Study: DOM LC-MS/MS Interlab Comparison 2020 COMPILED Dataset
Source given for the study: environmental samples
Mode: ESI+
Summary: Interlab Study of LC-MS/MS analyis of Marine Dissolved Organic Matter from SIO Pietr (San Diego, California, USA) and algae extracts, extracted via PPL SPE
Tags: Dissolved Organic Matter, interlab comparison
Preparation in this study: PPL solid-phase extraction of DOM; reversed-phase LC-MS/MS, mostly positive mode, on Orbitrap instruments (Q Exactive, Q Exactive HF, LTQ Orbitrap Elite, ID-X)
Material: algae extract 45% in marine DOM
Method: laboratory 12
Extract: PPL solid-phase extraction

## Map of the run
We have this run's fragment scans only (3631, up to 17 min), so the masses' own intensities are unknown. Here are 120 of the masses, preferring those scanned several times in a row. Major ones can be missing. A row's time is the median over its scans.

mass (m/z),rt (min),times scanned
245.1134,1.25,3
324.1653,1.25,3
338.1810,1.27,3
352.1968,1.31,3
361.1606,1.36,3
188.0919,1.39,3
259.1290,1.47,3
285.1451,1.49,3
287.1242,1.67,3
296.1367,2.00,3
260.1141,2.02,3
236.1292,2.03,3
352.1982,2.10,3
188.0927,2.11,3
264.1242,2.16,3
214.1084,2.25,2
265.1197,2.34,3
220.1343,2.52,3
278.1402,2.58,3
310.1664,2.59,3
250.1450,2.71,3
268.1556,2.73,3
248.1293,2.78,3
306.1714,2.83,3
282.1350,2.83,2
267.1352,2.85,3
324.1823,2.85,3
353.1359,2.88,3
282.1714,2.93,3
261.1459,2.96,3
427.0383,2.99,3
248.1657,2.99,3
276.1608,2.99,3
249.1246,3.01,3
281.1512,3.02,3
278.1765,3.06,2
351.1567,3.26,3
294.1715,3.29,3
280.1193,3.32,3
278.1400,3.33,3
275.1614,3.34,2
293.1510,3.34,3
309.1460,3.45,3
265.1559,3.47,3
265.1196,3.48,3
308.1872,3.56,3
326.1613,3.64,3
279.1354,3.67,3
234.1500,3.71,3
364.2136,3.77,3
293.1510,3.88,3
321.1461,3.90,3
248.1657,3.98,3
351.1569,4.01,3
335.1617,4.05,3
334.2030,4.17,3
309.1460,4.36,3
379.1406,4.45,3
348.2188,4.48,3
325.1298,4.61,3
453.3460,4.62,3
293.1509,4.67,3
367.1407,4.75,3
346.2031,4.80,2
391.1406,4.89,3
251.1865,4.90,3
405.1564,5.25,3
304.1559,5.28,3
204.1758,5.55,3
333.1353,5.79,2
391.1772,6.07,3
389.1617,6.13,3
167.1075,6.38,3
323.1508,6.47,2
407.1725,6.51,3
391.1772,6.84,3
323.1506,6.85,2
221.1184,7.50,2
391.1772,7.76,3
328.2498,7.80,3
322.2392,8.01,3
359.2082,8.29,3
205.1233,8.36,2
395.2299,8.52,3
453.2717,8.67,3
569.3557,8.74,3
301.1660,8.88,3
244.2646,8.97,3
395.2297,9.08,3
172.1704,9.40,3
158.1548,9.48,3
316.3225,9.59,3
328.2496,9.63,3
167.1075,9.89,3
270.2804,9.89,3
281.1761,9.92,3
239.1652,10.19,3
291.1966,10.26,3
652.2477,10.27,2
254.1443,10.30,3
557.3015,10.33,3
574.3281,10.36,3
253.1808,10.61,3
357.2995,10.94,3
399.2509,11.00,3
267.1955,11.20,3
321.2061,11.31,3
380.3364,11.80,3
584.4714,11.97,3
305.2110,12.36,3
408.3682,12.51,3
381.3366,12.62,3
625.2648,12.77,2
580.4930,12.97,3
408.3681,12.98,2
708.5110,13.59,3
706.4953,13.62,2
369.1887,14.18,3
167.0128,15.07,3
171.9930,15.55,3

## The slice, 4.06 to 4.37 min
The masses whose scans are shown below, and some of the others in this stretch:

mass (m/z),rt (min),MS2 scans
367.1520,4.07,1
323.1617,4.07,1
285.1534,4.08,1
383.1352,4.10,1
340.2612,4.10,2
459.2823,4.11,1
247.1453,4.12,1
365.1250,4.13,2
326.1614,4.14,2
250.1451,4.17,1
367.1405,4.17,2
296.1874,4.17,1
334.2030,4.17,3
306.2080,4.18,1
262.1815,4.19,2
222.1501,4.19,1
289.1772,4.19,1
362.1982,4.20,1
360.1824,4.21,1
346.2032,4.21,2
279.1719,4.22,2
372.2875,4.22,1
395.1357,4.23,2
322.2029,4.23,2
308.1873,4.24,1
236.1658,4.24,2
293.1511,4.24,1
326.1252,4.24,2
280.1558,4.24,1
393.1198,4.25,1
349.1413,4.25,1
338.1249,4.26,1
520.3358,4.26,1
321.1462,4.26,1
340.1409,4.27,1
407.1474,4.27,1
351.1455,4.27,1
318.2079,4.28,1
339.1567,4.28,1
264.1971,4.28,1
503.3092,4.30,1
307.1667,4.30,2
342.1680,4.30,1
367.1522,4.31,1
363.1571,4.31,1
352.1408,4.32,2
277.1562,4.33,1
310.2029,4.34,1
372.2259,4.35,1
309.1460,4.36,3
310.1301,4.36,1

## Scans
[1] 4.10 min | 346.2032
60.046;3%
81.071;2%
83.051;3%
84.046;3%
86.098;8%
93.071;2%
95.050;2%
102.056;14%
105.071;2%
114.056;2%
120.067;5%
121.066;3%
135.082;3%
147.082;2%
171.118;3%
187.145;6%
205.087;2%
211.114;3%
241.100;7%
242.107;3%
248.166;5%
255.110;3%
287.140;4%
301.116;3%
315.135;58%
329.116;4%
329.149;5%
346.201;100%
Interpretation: Small ions: 120.067 C4H10NO3+, 102.056 C4H8NO2+, 86.098 C5H12N+.

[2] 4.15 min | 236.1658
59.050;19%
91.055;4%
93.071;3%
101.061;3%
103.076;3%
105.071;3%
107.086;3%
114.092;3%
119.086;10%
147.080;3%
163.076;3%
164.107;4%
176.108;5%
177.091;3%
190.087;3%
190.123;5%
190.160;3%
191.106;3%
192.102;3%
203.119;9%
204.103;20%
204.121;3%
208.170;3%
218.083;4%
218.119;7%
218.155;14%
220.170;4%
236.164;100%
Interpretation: Neutral losses: H2O to 218.155, CO to 208.170, CH2O2 to 190.160, C2H6O to 190.123. Small ions: 119.086 C9H11+, 114.092 C6H12NO+, 107.086 C8H11+, 105.071 C8H9+, 103.076 C5H11O2+, 101.061 C5H9O2+, 93.071 C7H9+, 91.055 C7H7+.

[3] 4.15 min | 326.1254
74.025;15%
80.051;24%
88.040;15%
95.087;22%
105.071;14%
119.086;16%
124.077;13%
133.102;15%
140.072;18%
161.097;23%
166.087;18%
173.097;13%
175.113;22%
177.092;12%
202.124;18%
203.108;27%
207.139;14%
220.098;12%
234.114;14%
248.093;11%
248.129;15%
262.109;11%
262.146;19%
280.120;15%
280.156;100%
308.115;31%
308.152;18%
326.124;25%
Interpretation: Ion C15H20NO7+, likely [M+H]+ of C15H19NO7; structure open.
Possible structures for C15H19NO7 [M+H]+ (probability): O=C(O)CCCC(NC(Cc1ccc(O)cc1)C(=O)O)C(=O)O, p=0.12; other, p=0.88
Peak assignments: 74.025 C2H4NO2+; 80.051 C5H6N+; 88.040 C3H6NO2+; 95.087 C7H11+; 105.071 C8H9+; 119.086 C9H11+; 124.077 C7H10NO+; 140.072 C7H10NO2+; 161.097 C11H13O+; 166.087 C9H12NO2+; 173.097 C12H13O+; 175.113 C12H15O+; 177.092 C11H13O2+; 202.124 C13H16NO+; 203.108 C13H15O2+; 207.139 C13H19O2+; 220.098 C12H14NO3+; 234.114 C13H16NO3+; 248.093 C13H14NO4+; 248.129 C14H18NO3+; 262.109 C14H16NO4+; 280.120 C14H18NO5+; 308.115 C15H18NO6+; 326.124 C15H20NO7+ (precursor)

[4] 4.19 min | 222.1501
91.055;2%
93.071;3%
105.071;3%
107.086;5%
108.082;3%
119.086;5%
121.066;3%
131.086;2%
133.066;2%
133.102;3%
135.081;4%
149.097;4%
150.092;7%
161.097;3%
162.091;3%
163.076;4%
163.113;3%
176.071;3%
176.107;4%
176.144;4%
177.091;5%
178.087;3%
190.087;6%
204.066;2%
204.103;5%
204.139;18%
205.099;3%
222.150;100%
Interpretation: Composition C13H20NO2+; not identified further.
Peak assignments: 91.055 C7H7+; 93.071 C7H9+; 105.071 C8H9+; 107.086 C8H11+; 108.082 C7H10N+; 119.086 C9H11+; 121.066 C8H9O+; 131.086 C10H11+; 133.066 C9H9O+; 149.097 C10H13O+; 150.092 C9H12NO+; 161.097 C11H13O+; 162.091 C10H12NO+; 163.076 C10H11O2+; 163.113 C11H15O+; 176.107 C11H14NO+; 176.144 C12H18N+; 177.091 C11H13O2+; 178.087 C10H12NO2+; 204.139 C13H18NO+; 222.150 C13H20NO2+ (precursor)

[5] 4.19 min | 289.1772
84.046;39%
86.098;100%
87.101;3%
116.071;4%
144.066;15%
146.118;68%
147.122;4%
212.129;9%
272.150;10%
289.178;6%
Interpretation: Ion C13H25N2O5+, likely [M+H]+ of C13H24N2O5; structure open. Class: Carboxylic acids and derivatives.
Possible structures for C13H24N2O5 [M+H]+ (probability): COC(=O)C(N)CCC(=O)NC(CC(C)C)C(=O)OC (in silico), p=0.13; other, p=0.87
Peak assignments: 84.046 C4H6NO+; 86.098 C5H12N+; 116.071 C5H10NO2+; 144.066 C6H10NO3+; 146.118 C7H16NO2+; 212.129 C11H18NO3+; 272.150 C13H22NO5+; 289.178 C13H25N2O5+ (precursor)

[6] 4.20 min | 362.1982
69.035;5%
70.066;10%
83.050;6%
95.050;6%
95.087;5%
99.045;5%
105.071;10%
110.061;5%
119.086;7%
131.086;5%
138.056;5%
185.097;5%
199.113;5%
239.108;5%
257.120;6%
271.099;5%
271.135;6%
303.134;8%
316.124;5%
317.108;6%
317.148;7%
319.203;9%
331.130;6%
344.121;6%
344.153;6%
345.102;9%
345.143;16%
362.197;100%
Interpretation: Composition C20H28NO5+; not identified further.
Peak assignments: 69.035 C4H5O+; 83.050 C5H7O+; 95.050 C6H7O+; 95.087 C7H11+; 99.045 C5H7O2+; 105.071 C8H9+; 119.086 C9H11+; 131.086 C10H11+; 185.097 C13H13O+; 199.113 C14H15O+; 257.120 C19H15N+•; 271.135 C17H19O3+; 362.197 C20H28NO5+ (precursor)

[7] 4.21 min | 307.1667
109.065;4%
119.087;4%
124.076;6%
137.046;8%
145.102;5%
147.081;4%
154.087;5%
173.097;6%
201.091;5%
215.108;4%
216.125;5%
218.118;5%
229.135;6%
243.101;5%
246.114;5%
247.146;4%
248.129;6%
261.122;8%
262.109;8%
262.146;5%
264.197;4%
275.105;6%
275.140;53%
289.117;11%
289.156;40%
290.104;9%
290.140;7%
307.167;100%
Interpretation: Composition C16H23N2O4+; not identified further.
Peak assignments: 109.065 C7H9O+; 119.087 C9H11+; 124.076 C7H10NO+; 145.102 C11H13+; 147.081 C10H11O+; 154.087 C8H12NO2+; 173.097 C12H13O+; 215.108 C14H15O2+; 216.125 C10H18NO4+; 218.118 C13H16NO2+; 229.135 C14H17N2O+; 246.114 C14H16NO3+; 247.146 C14H19N2O2+; 248.129 C14H18NO3+; 262.109 C14H16NO4+; 262.146 C15H20NO3+; 275.140 C15H19N2O3+; 289.156 C16H21N2O3+; 290.140 C16H20NO4+; 307.167 C16H23N2O4+ (precursor)

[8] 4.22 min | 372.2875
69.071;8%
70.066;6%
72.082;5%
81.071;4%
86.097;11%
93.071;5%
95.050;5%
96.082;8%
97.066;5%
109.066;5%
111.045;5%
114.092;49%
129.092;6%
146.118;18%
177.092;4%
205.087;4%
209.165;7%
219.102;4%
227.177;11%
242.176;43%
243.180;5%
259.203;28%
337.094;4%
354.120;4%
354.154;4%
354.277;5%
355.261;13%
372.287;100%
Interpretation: Ion C19H38N3O4+, likely [M+H]+ of C19H37N3O4; structure open.
Peak assignments: 69.071 C5H9+; 70.066 C4H8N+; 72.082 C4H10N+; 81.071 C6H9+; 86.097 C5H12N+; 93.071 C7H9+; 95.050 C6H7O+; 96.082 C6H10N+; 97.066 C6H9O+; 109.066 C7H9O+; 111.045 C6H7O2+; 114.092 C6H12NO+; 129.092 C7H13O2+; 146.118 C7H16NO2+; 177.092 C11H13O2+; 209.165 C12H21N2O+; 227.177 C12H23N2O2+; 242.176 C13H24NO3+; 259.203 C13H27N2O3+; 354.277 C19H36N3O3+; 355.261 C19H35N2O4+; 372.287 C19H38N3O4+ (precursor)

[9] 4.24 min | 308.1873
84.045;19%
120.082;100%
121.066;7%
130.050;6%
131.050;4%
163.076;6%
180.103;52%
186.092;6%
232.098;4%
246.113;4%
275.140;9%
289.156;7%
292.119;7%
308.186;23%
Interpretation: Ion C17H26NO4+, likely [M+H]+ of C17H25NO4; structure open.
Peak assignments: 84.045 C4H6NO+; 120.082 C8H10N+; 121.066 C8H9O+; 130.050 C5H8NO3+; 131.050 C9H7O+; 163.076 C10H11O2+; 180.103 C10H14NO2+; 246.113 C14H16NO3+; 308.186 C17H26NO4+ (precursor)

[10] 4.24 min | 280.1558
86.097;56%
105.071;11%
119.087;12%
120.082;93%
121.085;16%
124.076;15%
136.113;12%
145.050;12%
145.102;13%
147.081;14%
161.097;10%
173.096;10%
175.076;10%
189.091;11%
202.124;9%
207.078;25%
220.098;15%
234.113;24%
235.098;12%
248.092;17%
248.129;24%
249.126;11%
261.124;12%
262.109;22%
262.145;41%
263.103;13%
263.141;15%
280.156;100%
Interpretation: Composition C15H22NO4+; not identified further.
Peak assignments: 86.097 C5H12N+; 105.071 C8H9+; 119.087 C9H11+; 120.082 C8H10N+; 124.076 C7H10NO+; 136.113 C9H14N+; 145.050 C6H9O4+; 145.102 C11H13+; 147.081 C10H11O+; 161.097 C11H13O+; 173.096 C12H13O+; 175.076 C11H11O2+; 202.124 C13H16NO+; 220.098 C12H14NO3+; 234.113 C13H16NO3+; 235.098 C13H15O4+; 248.129 C14H18NO3+; 262.145 C15H20NO3+; 280.156 C15H22NO4+ (precursor)

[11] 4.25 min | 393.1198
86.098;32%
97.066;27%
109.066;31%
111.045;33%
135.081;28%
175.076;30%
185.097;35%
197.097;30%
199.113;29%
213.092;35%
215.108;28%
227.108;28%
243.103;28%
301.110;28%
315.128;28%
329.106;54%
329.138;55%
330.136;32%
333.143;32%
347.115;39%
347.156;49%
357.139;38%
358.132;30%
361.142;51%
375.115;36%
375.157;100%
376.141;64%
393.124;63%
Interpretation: Neutral losses: CH2O2 to 347.115. Small ions: 111.045 C6H7O2+, 109.066 C7H9O+, 97.066 C6H9O+, 86.098 C5H12N+.

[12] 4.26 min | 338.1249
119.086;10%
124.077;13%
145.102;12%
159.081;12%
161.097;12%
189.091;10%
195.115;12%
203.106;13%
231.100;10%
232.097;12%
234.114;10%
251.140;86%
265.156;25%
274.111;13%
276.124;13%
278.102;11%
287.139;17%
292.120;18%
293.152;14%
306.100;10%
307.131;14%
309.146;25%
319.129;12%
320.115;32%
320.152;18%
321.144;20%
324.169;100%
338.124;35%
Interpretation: Ion formula probably C16H20NO7+. Another ion of the same compound would help confirm this.

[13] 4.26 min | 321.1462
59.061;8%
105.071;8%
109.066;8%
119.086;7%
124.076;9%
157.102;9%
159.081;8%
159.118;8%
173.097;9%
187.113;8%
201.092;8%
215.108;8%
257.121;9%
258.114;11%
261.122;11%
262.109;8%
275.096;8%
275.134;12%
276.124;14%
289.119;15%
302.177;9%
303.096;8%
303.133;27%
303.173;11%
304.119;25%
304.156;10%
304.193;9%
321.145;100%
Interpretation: Composition C16H21N2O5+; not identified further. A better scan would help confirm this.
Peak assignments: 59.061 C2H7N2+; 105.071 C8H9+; 109.066 C7H9O+; 119.086 C9H11+; 124.076 C7H10NO+; 157.102 C12H13+; 159.081 C11H11O+; 159.118 C12H15+; 173.097 C12H13O+; 187.113 C13H15O+; 201.092 C13H13O2+; 215.108 C14H15O2+; 258.114 C15H16NO3+; 262.109 C14H16NO4+; 276.124 C15H18NO4+; 289.119 C15H17N2O4+; 304.119 C16H18NO5+; 321.145 C16H21N2O5+ (precursor)

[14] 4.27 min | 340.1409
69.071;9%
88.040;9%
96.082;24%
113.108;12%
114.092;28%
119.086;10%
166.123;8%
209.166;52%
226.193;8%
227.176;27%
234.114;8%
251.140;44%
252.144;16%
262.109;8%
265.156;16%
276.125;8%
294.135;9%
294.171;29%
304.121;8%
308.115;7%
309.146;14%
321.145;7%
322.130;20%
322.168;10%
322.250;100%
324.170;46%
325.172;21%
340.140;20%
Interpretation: Ion formula probably C16H22NO7+. A better scan would help confirm this.

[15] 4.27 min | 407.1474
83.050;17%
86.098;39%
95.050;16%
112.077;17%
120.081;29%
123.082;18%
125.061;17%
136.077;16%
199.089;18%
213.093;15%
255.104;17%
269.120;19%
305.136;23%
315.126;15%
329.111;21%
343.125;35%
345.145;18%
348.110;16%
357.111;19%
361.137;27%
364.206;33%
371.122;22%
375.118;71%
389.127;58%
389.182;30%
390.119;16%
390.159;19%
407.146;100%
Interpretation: Ion formula probably C19H23N2O8+. Another ion of the same compound would help confirm this.
Peak assignments: 83.050 C5H7O+; 86.098 C5H12N+; 95.050 C6H7O+; 112.077 C6H10NO+; 120.081 C8H10N+; 125.061 C7H9O2+; 136.077 C8H10NO+; 199.089 C12H11N2O+; 213.093 C14H13O2+; 255.104 C16H15O3+; 269.120 C17H17O3+; 315.126 C18H19O5+; 348.110 C17H18NO7+; 357.111 C18H17N2O6+; 390.119 C19H20NO8+; 407.146 C19H23N2O8+ (precursor)

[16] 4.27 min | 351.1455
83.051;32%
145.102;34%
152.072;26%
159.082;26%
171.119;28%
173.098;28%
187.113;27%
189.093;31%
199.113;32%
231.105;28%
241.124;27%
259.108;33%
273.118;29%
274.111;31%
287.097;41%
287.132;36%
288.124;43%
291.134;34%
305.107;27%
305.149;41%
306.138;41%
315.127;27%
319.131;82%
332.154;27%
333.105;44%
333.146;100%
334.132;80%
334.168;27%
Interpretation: Composition C18H23O7+; not identified further. A better scan would help confirm this.

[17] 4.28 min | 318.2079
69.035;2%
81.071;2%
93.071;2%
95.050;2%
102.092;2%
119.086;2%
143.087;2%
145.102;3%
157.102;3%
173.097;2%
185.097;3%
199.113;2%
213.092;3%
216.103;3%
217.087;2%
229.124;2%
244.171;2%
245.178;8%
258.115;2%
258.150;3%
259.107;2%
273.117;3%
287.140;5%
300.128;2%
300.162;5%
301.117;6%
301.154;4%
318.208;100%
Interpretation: Composition C19H28NO3+; not identified further.
Peak assignments: 69.035 C4H5O+; 81.071 C6H9+; 93.071 C7H9+; 95.050 C6H7O+; 119.086 C9H11+; 143.087 C11H11+; 145.102 C11H13+; 157.102 C12H13+; 173.097 C12H13O+; 185.097 C13H13O+; 199.113 C14H15O+; 216.103 C13H14NO2+; 217.087 C13H13O3+; 229.124 C15H17O2+; 244.171 C16H22NO+; 245.178 C16H23NO+•; 258.150 C16H20NO2+; 318.208 C19H28NO3+ (precursor)

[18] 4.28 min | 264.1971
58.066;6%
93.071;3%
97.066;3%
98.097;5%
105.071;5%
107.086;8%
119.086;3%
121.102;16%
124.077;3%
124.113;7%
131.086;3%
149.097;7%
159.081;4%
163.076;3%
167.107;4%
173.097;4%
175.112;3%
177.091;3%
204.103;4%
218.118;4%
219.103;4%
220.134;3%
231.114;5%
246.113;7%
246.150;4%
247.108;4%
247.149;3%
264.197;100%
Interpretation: Composition C16H26NO2+; not identified further.
Peak assignments: 58.066 C3H8N+; 93.071 C7H9+; 97.066 C6H9O+; 98.097 C6H12N+; 105.071 C8H9+; 107.086 C8H11+; 119.086 C9H11+; 124.077 C7H10NO+; 124.113 C8H14N+; 131.086 C10H11+; 149.097 C10H13O+; 163.076 C10H11O2+; 167.107 C10H15O2+; 175.112 C12H15O+; 220.134 C13H18NO2+; 264.197 C16H26NO2+ (precursor)

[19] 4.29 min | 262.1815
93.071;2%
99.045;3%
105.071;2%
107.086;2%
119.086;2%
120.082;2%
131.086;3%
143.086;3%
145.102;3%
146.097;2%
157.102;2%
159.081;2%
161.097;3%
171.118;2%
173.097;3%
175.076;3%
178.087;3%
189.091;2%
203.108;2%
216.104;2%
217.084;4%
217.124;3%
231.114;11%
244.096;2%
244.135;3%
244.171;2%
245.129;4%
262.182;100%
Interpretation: Composition C16H24NO2+; not identified further.
Peak assignments: 93.071 C7H9+; 99.045 C5H7O2+; 105.071 C8H9+; 107.086 C8H11+; 119.086 C9H11+; 120.082 C8H10N+; 131.086 C10H11+; 143.086 C11H11+; 145.102 C11H13+; 146.097 C10H12N+; 157.102 C12H13+; 159.081 C11H11O+; 161.097 C11H13O+; 171.118 C13H15+; 173.097 C12H13O+; 175.076 C11H11O2+; 178.087 C10H12NO2+; 203.108 C13H15O2+; 217.124 C14H17O2+; 244.171 C16H22NO+; 262.182 C16H24NO2+ (precursor)

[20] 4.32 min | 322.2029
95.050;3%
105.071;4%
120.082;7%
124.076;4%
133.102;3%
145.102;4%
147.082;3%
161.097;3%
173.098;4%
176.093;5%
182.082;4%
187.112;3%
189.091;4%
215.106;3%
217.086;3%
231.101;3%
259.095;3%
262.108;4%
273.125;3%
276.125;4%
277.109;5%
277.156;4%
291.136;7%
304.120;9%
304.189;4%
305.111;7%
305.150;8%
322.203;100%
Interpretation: Ion formula probably C18H28NO4+.

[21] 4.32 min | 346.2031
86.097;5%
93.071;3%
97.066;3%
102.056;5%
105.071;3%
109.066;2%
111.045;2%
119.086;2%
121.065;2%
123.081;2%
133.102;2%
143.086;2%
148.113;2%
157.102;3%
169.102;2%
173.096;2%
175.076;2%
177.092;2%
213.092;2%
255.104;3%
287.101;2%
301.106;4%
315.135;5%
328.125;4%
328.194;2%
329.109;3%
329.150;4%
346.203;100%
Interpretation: Composition C20H28NO4+; not identified further.
Peak assignments: 93.071 C7H9+; 97.066 C6H9O+; 105.071 C8H9+; 109.066 C7H9O+; 111.045 C6H7O2+; 119.086 C9H11+; 121.065 C8H9O+; 143.086 C11H11+; 157.102 C12H13+; 169.102 C13H13+; 173.096 C12H13O+; 175.076 C11H11O2+; 177.092 C11H13O2+; 213.092 C14H13O2+; 328.194 C20H26NO3+; 346.203 C20H28NO4+ (precursor)

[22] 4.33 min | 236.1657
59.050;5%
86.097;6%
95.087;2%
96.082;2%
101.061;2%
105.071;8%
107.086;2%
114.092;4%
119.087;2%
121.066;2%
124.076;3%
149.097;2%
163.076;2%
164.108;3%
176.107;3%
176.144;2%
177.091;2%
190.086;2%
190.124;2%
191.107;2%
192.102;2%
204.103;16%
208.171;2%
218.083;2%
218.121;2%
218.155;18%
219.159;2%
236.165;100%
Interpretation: Composition C14H22NO2+; not identified further.
Peak assignments: 59.050 C3H7O+; 86.097 C5H12N+; 95.087 C7H11+; 96.082 C6H10N+; 101.061 C5H9O2+; 105.071 C8H9+; 107.086 C8H11+; 114.092 C6H12NO+; 119.087 C9H11+; 121.066 C8H9O+; 124.076 C7H10NO+; 149.097 C10H13O+; 163.076 C10H11O2+; 164.108 C10H14NO+; 176.107 C11H14NO+; 176.144 C12H18N+; 190.124 C12H16NO+; 191.107 C12H15O2+; 192.102 C11H14NO2+; 208.171 C13H22NO+; 218.155 C14H20NO+; 236.165 C14H22NO2+ (precursor)

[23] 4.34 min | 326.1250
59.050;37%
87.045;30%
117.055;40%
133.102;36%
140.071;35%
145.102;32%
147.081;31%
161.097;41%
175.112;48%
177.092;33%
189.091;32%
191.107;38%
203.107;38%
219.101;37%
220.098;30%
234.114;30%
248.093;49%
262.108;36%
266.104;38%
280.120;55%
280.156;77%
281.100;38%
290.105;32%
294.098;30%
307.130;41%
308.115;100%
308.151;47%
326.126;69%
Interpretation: Composition C15H20NO7+; not identified further.
Peak assignments: 59.050 C3H7O+; 87.045 C4H7O2+; 117.055 C5H9O3+; 140.071 C7H10NO2+; 145.102 C11H13+; 147.081 C10H11O+; 161.097 C11H13O+; 175.112 C12H15O+; 177.092 C11H13O2+; 191.107 C12H15O2+; 203.107 C13H15O2+; 220.098 C12H14NO3+; 234.114 C13H16NO3+; 248.093 C13H14NO4+; 262.108 C14H16NO4+; 266.104 C13H16NO5+; 280.120 C14H18NO5+; 290.105 C15H16NO5+; 294.098 C14H16NO6+; 308.115 C15H18NO6+; 326.126 C15H20NO7+ (precursor)

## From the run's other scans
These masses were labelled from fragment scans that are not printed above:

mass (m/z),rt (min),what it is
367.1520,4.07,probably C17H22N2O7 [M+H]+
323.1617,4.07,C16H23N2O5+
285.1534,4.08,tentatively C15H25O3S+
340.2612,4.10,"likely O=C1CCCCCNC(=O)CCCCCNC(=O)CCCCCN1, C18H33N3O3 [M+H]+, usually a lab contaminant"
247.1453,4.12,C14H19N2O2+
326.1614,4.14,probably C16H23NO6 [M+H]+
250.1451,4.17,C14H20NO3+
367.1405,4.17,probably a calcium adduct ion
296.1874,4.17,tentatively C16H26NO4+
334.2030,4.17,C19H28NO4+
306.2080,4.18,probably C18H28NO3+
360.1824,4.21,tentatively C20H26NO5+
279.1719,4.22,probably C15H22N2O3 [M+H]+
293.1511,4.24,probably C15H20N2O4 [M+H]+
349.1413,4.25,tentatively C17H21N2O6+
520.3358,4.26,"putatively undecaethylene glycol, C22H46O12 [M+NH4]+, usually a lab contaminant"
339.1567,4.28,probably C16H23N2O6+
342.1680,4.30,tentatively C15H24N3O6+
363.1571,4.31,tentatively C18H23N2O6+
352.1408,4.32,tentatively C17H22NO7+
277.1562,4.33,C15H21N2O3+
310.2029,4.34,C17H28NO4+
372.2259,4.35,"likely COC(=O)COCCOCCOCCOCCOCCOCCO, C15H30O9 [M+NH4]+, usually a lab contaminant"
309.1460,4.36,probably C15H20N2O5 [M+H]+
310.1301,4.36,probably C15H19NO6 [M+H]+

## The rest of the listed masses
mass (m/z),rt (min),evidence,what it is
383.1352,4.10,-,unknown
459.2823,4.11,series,"probably a PEG-type polymer or detergent, in a series with steps of C2H4O"
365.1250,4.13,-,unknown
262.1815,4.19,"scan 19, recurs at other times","C16H24NO2+ (perhaps background, or a peak's tail)"
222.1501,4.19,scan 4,C13H20NO2+
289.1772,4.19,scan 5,probably C13H24N2O5 [M+H]+
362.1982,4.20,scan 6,C20H28NO5+
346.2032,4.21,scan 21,C20H28NO4+
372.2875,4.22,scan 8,probably C19H37N3O4 [M+H]+
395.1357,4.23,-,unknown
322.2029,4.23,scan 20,tentatively C18H28NO4+
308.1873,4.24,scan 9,probably C17H25NO4 [M+H]+
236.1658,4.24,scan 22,C14H22NO2+
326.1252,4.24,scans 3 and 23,probably C15H19NO7 [M+H]+
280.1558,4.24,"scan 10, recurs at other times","C15H22NO4+ (perhaps background, or a peak's tail)"
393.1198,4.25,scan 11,unknown
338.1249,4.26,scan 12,tentatively C16H20NO7+
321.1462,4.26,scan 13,probably C16H21N2O5+
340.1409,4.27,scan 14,tentatively C16H22NO7+
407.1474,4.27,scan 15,tentatively C19H23N2O8+
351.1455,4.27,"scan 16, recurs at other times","probably C18H23O7+ (perhaps background, or a peak's tail)"
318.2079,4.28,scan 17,C19H28NO3+
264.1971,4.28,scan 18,C16H26NO2+
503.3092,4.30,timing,"probably [M+H]+ of the molecule that gives 520.3358 (putatively undecaethylene glycol), usually a lab contaminant"
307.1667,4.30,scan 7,C16H23N2O4+
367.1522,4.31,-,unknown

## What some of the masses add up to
- At 4.26 min, 2 masses probably come from one molecule, putatively undecaethylene glycol (C22H46O12), usually a lab contaminant: 520.3358 [M+NH4]+ and 503.3092 [M+H]+.